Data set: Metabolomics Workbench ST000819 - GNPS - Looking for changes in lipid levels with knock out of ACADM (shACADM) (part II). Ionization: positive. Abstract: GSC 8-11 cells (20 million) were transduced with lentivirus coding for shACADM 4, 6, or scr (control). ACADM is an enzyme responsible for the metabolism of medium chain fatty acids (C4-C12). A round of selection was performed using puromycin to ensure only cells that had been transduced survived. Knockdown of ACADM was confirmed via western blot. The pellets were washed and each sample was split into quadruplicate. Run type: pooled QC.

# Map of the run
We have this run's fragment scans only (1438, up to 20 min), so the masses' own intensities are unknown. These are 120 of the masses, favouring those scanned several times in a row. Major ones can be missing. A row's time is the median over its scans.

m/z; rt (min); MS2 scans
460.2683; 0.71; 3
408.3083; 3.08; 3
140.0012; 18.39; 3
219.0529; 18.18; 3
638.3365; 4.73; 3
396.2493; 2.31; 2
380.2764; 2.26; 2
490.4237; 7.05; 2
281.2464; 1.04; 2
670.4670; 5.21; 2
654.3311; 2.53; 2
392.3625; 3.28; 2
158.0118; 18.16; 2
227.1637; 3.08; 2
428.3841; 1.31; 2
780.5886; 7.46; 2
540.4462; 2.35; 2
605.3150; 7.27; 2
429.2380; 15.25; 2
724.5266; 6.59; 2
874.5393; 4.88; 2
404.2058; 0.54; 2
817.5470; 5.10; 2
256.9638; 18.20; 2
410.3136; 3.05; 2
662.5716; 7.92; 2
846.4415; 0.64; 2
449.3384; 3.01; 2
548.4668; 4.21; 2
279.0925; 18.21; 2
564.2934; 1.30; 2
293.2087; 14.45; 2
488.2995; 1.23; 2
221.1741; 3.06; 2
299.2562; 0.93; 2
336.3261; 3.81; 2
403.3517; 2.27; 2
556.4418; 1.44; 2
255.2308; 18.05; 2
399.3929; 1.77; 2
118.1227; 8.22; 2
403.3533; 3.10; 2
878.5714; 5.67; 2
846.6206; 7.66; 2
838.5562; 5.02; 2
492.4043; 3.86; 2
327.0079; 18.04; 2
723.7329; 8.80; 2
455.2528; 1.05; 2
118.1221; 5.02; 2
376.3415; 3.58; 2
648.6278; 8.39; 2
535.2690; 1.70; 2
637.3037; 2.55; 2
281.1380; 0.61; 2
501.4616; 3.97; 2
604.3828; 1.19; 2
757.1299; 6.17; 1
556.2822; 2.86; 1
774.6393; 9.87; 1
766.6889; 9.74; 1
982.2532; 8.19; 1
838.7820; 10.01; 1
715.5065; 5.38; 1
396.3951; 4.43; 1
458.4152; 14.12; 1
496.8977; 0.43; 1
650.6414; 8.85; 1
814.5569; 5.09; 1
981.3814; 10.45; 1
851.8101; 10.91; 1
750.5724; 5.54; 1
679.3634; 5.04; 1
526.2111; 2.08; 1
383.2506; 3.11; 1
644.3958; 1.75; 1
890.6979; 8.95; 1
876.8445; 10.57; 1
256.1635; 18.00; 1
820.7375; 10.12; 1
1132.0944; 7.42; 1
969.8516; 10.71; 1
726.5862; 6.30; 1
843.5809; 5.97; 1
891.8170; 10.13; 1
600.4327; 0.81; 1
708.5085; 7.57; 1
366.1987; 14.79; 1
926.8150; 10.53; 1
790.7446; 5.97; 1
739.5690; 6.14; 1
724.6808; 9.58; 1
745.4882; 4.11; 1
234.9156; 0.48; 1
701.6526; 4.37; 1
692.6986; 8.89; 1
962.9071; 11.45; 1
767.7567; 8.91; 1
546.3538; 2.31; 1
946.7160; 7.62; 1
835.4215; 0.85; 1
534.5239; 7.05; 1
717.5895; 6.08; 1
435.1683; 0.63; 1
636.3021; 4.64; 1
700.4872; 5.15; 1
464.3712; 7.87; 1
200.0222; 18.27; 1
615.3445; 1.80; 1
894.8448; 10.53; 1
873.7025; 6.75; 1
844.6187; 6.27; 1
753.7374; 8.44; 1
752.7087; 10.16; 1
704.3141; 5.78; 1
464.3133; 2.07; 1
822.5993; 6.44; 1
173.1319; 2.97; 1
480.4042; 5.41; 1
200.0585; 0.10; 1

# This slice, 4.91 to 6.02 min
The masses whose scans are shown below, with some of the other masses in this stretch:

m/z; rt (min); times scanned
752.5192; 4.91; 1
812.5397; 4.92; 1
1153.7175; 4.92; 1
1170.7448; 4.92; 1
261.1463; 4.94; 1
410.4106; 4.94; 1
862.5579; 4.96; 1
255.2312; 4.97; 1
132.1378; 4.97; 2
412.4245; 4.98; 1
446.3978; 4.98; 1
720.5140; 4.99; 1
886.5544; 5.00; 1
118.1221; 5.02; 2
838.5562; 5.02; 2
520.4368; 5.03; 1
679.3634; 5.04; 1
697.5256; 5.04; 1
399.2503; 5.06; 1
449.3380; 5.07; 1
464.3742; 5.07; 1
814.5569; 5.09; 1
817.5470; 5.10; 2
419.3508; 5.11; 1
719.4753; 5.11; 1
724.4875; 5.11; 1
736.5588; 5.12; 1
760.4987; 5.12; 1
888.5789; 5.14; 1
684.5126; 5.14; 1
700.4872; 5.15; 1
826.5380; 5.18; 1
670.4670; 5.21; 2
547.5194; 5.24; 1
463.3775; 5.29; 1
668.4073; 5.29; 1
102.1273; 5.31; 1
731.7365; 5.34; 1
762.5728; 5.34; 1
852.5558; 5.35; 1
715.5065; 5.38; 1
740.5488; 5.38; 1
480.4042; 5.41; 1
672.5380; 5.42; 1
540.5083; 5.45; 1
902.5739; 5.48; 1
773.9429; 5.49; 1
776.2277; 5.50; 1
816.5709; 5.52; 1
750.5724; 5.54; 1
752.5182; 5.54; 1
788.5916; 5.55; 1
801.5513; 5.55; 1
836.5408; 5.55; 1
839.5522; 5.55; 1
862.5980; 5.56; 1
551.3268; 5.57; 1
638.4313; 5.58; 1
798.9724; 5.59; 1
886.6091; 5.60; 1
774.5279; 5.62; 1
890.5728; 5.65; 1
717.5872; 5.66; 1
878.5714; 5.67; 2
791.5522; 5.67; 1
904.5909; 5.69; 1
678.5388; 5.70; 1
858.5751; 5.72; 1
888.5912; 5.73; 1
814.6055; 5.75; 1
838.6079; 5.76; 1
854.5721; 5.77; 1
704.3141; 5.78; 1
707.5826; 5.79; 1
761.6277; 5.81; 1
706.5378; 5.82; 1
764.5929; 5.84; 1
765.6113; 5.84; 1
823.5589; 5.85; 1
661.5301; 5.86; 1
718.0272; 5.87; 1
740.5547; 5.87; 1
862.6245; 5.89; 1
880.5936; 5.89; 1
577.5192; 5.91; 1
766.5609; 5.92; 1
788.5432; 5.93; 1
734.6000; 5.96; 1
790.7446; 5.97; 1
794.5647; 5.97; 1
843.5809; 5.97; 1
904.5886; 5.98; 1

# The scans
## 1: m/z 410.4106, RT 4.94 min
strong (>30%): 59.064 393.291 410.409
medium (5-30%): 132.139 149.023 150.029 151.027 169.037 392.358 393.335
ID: By mass alone: 132.139 C7H18NO+. Formula: undetermined. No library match.

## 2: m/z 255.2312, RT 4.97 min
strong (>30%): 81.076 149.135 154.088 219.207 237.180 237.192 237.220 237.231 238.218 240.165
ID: Ion formula probably C16H31O2+.

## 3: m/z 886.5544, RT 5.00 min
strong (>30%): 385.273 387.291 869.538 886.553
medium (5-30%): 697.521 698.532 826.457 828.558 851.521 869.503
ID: Losses from the precursor: H2O + NH3 to 851.521. Formula: undetermined. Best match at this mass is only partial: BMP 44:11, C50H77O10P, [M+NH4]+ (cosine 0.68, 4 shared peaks).

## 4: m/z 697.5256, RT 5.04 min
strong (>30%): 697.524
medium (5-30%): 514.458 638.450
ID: Ion C37H75N2NaO6P+, likely [M+Na]+ of C37H75N2O6P; structure open. Likely class: Sphingolipids.
Peak formulas, by exact mass: 697.524 precursor; 638.450 C34H66NNaO6P+; 514.458 C32H61NNaO2+

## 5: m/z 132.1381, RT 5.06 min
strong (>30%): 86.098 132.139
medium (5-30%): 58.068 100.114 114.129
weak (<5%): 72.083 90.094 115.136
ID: Composition C7H18NO+; not identified further. A better scan would help confirm this. Some main peaks are unassigned, so the spectrum may be mixed.

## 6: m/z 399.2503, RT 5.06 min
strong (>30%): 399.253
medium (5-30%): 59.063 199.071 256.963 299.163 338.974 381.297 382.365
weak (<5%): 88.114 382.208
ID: Tentatively Tri(butoxyethyl)phosphate, CCCCOCCOP(=O)(OCCOCCCC)OCCOCCCC or a related isomer (C18H39O7P, [M+H]+).

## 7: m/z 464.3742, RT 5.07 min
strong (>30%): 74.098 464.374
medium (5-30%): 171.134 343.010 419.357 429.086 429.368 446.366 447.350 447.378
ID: Losses from the precursor: NH3 to 447.350, H2O to 446.366. Formula: undetermined. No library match.

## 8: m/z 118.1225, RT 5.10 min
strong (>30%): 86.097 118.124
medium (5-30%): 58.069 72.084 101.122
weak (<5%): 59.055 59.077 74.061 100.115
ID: Ion formula probably C6H16NO+. The call may need more than this one scan.
Peak formulas, by exact mass: 86.097 C5H12N+; 74.061 C3H8NO+

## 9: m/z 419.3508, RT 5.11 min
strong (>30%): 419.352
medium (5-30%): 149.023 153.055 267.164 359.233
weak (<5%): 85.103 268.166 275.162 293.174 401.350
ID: Ion C27H47O3+, likely [M+H]+ of C27H46O3; structure open.

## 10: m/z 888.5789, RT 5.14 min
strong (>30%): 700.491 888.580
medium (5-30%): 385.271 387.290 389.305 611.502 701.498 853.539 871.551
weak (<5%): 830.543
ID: Losses from the precursor: NH3 to 871.551. Formula: undetermined. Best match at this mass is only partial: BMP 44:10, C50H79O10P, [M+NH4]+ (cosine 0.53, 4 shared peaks).

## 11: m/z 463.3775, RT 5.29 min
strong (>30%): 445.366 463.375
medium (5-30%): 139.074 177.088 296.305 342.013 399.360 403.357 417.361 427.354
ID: Losses from the precursor: C2H4O2 to 403.357. Ranked ion formulas (unconfirmed): C29H51O4+ 0.95. If right, neutral C29H50O4, [M+H]+. Under C29H51O4+: fragments: 445.366 C29H49O3+, 403.357 C27H47O2+, 399.360 C28H47O+. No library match.

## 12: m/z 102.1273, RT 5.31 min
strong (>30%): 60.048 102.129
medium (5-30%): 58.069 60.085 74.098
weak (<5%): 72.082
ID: Ion formula probably C6H16N+.

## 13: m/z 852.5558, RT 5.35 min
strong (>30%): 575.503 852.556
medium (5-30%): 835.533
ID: Ion C43H83NO13P+, likely [M+NH4]+ of C43H79O13P; structure open. Likely class: Glycerophospholipids.
Peak formulas, by exact mass: 852.556 precursor; 835.533 C43H80O13P+; 575.503 C37H67O4+

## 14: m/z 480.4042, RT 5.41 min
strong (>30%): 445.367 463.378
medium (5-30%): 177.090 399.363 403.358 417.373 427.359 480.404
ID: Composition C29H54NO4+; not identified further.
Peak formulas, by exact mass: 480.404 precursor; 463.378 C29H51O4+; 445.367 C29H49O3+; 427.359 C29H47O2+; 417.373 C28H49O2+; 403.358 C27H47O2+; 399.363 C28H47O+; 177.090 C11H13O2+

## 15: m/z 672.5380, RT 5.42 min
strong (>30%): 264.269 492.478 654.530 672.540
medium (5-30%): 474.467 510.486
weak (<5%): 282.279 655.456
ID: HexCer 18:1;O2/14:0, C38H73NO8, [M+H]+; hexosylceramide by its class-specific fragments.
Peak formulas, by exact mass: 672.540 precursor; 654.530 C38H72NO7+; 510.486 C32H64NO3+; 492.478 C32H62NO2+; 474.467 C32H60NO+; 264.269 C18H34N+

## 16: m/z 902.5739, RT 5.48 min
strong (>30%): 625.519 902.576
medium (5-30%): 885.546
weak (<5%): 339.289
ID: Ion C47H85NO13P+, likely [M+NH4]+ of C47H81O13P; structure open. Likely class: Glycerophospholipids.
Peak formulas, by exact mass: 902.576 precursor; 885.546 C47H82O13P+

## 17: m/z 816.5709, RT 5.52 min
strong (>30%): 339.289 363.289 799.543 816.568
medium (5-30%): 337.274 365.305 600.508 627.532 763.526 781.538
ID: Losses from the precursor: NH3 to 799.543, H2O + NH3 to 781.538. Formula: undetermined. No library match.

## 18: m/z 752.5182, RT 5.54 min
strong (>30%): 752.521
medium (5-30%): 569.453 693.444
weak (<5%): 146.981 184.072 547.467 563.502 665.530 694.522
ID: Ion C40H76NNaO8P+, likely [M+Na]+ of C40H76NO8P; structure open. Likely class: Glycerophospholipids.
Peak formulas, by exact mass: 752.521 precursor; 693.444 C37H67NaO8P+; 146.981 C2H5NaO4P+

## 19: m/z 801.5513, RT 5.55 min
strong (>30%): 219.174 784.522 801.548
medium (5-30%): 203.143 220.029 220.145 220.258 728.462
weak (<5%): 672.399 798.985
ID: Tentatively Irganox 3114, CC(C)(C)c1cc(Cn2c(=O)n(Cc3cc(C(C)(C)C)c(O)c(C(C)(C)C)c3)c(=O)n(Cc3cc(C(C)(C)C)c(O)c(C(C)(C)C)c3)c2=O)cc(C(C)(C)C)c1O (C48H69N3O6, [M+NH4]+). Likely class: Benzene and substituted derivatives.
Ranked candidates for C48H69N3O6 [M+NH4]+: Irganox 3114, CC(C)(C)c1cc(Cn2c(=O)n(Cc3cc(C(C)(C)C)c(O)c(C(C)(C)C)c3)c(=O)n(Cc3cc(C(C)(C)C)c(O)c(C(C)(C)C)c3)c2=O)cc(C(C)(C)C)c1O (0.66); other (0.34)
Peak formulas, by exact mass: 801.548 precursor; 784.522 C48H70N3O6+; 728.462 C44H62N3O6+; 220.145 C12H18N3O+; 219.174 C15H23O+; 203.143 C14H19O+

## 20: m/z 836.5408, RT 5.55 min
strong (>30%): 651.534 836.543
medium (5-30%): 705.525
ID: Lipid: PS 40:6 (C46H78NO10P, [M+H]+). Only the total of carbons and double bonds is known.

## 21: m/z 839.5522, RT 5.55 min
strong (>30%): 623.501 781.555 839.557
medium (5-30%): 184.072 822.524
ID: Ion formula probably C45H80N2O10P+. Another ion of the same compound would help confirm this.
Peak formulas, by exact mass: 839.557 precursor; 822.524 C45H77NO10P+

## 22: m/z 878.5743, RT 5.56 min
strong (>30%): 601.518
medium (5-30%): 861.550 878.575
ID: Ion C45H85NO13P+, likely [M+NH4]+ of C45H81O13P; structure open. Likely class: Glycerophospholipids.
Peak formulas, by exact mass: 878.575 precursor; 861.550 C45H82O13P+; 601.518 C39H69O4+

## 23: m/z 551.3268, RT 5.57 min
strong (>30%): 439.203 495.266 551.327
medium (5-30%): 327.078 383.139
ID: Tentatively bis(2,4-ditert-butylphenyl) phenyl phosphate, CC(C)(C)c1ccc(OP(=O)(Oc2ccccc2)Oc2ccc(C(C)(C)C)cc2C(C)(C)C)c(C(C)(C)C)c1 (C34H47O4P, [M+H]+). Likely class: Organic phosphoric acids and derivatives.
Ranked candidates for C34H47O4P [M+H]+: bis(2,4-ditert-butylphenyl) phenyl phosphate, CC(C)(C)c1ccc(OP(=O)(Oc2ccccc2)Oc2ccc(C(C)(C)C)cc2C(C)(C)C)c(C(C)(C)C)c1 (0.55); other (0.45)
Peak formulas, by exact mass: 551.327 precursor; 495.266 C30H40O4P+; 439.203 C26H32O4P+; 383.139 C22H24O4P+; 327.078 C18H16O4P+

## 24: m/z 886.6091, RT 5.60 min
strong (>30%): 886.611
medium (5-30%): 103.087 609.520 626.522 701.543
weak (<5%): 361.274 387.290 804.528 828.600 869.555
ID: By mass alone: 103.087 C4H11N2O+. Formula: undetermined. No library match.

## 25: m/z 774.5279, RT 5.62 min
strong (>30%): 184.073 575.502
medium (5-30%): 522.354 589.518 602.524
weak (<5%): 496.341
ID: A weak lead: PS 35:2, C41H76NO10P, [M+H]+.
Peak formulas, by exact mass: 589.518 C38H69O4+; 575.502 C37H67O4+; 522.354 C26H53NO7P+; 184.073 C5H15NO4P+

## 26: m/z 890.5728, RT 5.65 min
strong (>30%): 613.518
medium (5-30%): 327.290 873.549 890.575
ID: Ion C46H85NO13P+, likely [M+NH4]+ of C46H81O13P; structure open. Likely class: Glycerophospholipids.
Peak formulas, by exact mass: 890.575 precursor; 873.549 C46H82O13P+; 613.518 C40H69O4+; 327.290 C20H39O3+

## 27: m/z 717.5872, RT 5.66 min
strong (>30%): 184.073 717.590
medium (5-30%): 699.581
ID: [M+H]+ of SM 35:1;O2, C40H81N2O6P.
Peak formulas, by exact mass: 717.590 precursor; 699.581 C40H80N2O5P+; 184.073 C5H15NO4P+

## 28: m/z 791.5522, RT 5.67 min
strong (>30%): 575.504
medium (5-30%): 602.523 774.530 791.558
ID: Elutes with scan 25, and together they fit one molecule, C41H76NO10P, as [M+H]+ there and [M+NH4]+ here. So this ion is probably C41H80N2O10P+.
Peak formulas, by exact mass: 791.558 precursor; 774.530 C41H77NO10P+

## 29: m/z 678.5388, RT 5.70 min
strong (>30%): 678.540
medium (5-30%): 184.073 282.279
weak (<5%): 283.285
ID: Lipid: PC O-29:0 (C37H76NO7P, [M+H]+). Sum composition; the individual chains are not resolved.
Peak formulas, by exact mass: 678.540 precursor; 282.279 C18H36NO+; 184.073 C5H15NO4P+

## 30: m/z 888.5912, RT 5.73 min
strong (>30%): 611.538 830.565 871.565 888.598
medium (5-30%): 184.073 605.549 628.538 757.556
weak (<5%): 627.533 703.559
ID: Ion C47H87NO12P+, likely [M+NH4]+ of C47H83O12P; structure open. Likely class: Glycerophospholipids.
Peak formulas, by exact mass: 888.598 precursor; 871.565 C47H84O12P+; 830.565 C45H83O11P+•; 627.533 C41H71O4+; 611.538 C41H71O3+; 605.549 C39H73O4+; 184.073 C5H15NO4P+

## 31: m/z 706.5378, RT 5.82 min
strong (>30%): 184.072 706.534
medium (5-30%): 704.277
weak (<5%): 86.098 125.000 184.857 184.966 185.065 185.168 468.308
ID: [M+H]+ of PC 30:0, C38H76NO8P (rule-based lipid annotation).
Peak formulas, by exact mass: 706.534 precursor; 468.308 C22H47NO7P+; 184.072 C5H15NO4P+; 125.000 C2H6O4P+

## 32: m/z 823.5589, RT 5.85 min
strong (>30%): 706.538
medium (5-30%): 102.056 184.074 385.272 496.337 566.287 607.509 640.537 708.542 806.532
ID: Losses from the precursor: NH3 to 806.532. By mass alone: 102.056 C4H8NO2+. Formula: undetermined. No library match.

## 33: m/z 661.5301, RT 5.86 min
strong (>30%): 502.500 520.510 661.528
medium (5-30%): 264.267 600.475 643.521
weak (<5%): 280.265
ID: Level 3: C36H73N2O6P | [M+H]+ | PE-Cer 34:1;O2 or isomer. Sum composition; the individual chains are not resolved. (ceramide phosphoethanolamine).
Peak formulas, by exact mass: 661.528 precursor; 520.510 C34H66NO2+; 502.500 C34H64NO+; 280.265 C18H34NO+; 264.267 C18H34N+

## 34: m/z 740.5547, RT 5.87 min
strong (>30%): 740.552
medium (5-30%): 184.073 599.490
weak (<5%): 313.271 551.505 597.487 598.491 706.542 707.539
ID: Level 3: PC O-34:4 | C42H78NO7P | [M+H]+.
Peak formulas, by exact mass: 740.552 precursor; 551.505 C35H67O4+; 184.073 C5H15NO4P+

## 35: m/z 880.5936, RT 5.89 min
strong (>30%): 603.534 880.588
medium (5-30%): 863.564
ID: Ion C45H87NO13P+, likely [M+NH4]+ of C45H83O13P; structure open. Likely class: Glycerophospholipids.
Peak formulas, by exact mass: 880.588 precursor; 863.564 C45H84O13P+; 603.534 C39H71O4+

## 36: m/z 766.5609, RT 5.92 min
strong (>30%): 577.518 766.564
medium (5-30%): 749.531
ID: Ion C40H81NO10P+, likely [M+NH4]+ of C40H77O10P; structure open. Likely class: Glycerophospholipids.
Peak formulas, by exact mass: 766.564 precursor; 749.531 C40H78O10P+; 577.518 C37H69O4+

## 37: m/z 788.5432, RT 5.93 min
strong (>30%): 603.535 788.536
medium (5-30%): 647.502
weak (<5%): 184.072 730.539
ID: Lipid: PS 36:2 (C42H78NO10P, [M+H]+).
Peak formulas, by exact mass: 788.536 precursor; 730.539 C40H77NO8P+; 647.502 C36H72O7P+; 603.535 C39H71O4+

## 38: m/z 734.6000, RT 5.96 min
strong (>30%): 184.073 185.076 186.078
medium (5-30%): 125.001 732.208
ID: Level 3: PC O-33:0 | C41H84NO7P | [M+H]+. Only the total of carbons and double bonds is known.
Peak formulas, by exact mass: 184.073 C5H15NO4P+; 125.001 C2H6O4P+

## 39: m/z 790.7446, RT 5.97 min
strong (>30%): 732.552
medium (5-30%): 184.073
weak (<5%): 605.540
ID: Ion formula probably C54H96NO2+. Some main peaks are unassigned, so the spectrum may be mixed.

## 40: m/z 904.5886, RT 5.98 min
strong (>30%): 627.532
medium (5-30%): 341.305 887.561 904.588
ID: Ion C47H87NO13P+, likely [M+NH4]+ of C47H83O13P; structure open. Likely class: Glycerophospholipids.
Peak formulas, by exact mass: 904.588 precursor; 887.561 C47H84O13P+; 627.532 C41H71O4+; 341.305 C21H41O3+

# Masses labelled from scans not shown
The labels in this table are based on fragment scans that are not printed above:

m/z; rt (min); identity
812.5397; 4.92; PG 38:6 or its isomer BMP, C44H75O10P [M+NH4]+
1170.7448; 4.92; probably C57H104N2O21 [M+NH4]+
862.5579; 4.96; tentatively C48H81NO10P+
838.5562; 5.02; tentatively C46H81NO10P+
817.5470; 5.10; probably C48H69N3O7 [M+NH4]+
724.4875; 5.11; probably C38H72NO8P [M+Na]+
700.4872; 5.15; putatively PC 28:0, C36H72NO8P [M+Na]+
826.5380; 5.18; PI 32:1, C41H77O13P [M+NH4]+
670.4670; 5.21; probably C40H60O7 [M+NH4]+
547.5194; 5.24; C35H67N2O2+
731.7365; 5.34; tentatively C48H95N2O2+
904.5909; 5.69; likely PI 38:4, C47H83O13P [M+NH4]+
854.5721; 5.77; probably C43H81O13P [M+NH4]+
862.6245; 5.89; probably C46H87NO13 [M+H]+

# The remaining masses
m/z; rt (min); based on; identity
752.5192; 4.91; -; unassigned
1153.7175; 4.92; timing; probably [M+H]+ of the molecule that gives 1170.7448 (C57H104N2O21)
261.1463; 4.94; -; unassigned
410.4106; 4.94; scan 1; unassigned
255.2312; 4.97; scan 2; tentatively C16H31O2+
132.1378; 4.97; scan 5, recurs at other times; probably C7H18NO+ (the spectrum may be mixed) (perhaps background, or a peak's tail)
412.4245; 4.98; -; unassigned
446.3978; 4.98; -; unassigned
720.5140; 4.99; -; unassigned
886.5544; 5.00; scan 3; unassigned
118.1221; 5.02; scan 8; tentatively C6H16NO+
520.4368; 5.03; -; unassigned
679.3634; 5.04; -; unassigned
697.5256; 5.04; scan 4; probably C37H75N2O6P [M+Na]+
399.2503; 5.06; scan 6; tentatively Tri(butoxyethyl)phosphate or an isomer, C18H39O7P [M+H]+, usually a lab contaminant
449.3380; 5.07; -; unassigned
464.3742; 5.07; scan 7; unassigned
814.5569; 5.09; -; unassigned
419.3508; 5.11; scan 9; probably C27H46O3 [M+H]+
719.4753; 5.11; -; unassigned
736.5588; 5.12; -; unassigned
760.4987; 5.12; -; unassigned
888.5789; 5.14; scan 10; unassigned
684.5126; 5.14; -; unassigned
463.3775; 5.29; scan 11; unassigned
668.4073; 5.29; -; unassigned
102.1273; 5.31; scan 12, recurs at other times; tentatively C6H16N+ (perhaps background, or a peak's tail)
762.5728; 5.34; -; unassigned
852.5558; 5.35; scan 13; probably C43H79O13P [M+NH4]+
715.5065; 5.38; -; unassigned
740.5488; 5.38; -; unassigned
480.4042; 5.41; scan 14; C29H54NO4+
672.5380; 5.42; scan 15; HexCer 18:1;O2/14:0, C38H73NO8 [M+H]+
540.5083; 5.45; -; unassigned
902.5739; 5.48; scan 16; probably C47H81O13P [M+NH4]+
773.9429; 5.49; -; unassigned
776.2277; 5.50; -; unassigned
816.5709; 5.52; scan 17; unassigned
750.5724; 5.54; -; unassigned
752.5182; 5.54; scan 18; probably C40H76NO8P [M+Na]+
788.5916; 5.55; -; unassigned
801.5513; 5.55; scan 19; tentatively Irganox 3114, C48H69N3O6 [M+NH4]+, usually a lab contaminant
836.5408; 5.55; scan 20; PS 40:6, C46H78NO10P [M+H]+
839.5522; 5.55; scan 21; tentatively C45H80N2O10P+
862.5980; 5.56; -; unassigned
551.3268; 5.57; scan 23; tentatively bis(2,4-ditert-butylphenyl) phenyl phosphate, C34H47O4P [M+H]+, usually a lab contaminant
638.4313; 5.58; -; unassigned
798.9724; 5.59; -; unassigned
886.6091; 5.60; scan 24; unassigned
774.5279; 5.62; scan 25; tentatively PS 35:2, C41H76NO10P [M+H]+
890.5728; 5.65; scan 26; probably C46H81O13P [M+NH4]+
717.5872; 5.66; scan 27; SM 35:1;O2, C40H81N2O6P [M+H]+
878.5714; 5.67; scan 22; probably C45H81O13P [M+NH4]+
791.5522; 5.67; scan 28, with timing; probably [M+NH4]+ of the molecule that gives 774.5279 (tentatively PS 35:2)
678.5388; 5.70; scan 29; PC O-29:0, C37H76NO7P [M+H]+
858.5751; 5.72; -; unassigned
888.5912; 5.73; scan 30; probably C47H83O12P [M+NH4]+
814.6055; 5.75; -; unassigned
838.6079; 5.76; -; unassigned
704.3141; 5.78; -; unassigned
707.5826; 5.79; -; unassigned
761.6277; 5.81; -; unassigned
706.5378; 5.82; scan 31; PC 30:0, C38H76NO8P [M+H]+
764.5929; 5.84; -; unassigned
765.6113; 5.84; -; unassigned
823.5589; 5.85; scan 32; unassigned
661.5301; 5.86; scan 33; tentatively PE-Cer 34:1;O2 or an isomer, C36H73N2O6P [M+H]+
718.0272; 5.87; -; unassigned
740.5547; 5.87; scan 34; PC O-34:4, C42H78NO7P [M+H]+
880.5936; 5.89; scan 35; probably C45H83O13P [M+NH4]+
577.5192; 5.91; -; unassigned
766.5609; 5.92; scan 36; probably C40H77O10P [M+NH4]+
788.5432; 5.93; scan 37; PS 36:2, C42H78NO10P [M+H]+
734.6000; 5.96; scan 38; PC O-33:0, C41H84NO7P [M+H]+
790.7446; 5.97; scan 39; tentatively C54H96NO2+ (the spectrum may be mixed)
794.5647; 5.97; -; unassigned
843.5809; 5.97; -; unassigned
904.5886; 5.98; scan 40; probably C47H83O13P [M+NH4]+

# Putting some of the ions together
- At 4.92 min, 2 masses probably come from one molecule, C57H104N2O21: 1170.7448 [M+NH4]+ and 1153.7175 [M+H]+.
- At 5.62 min, 2 masses probably come from one molecule, tentatively PS 35:2 (C41H76NO10P): 774.5279 [M+H]+ and 791.5522 [M+NH4]+.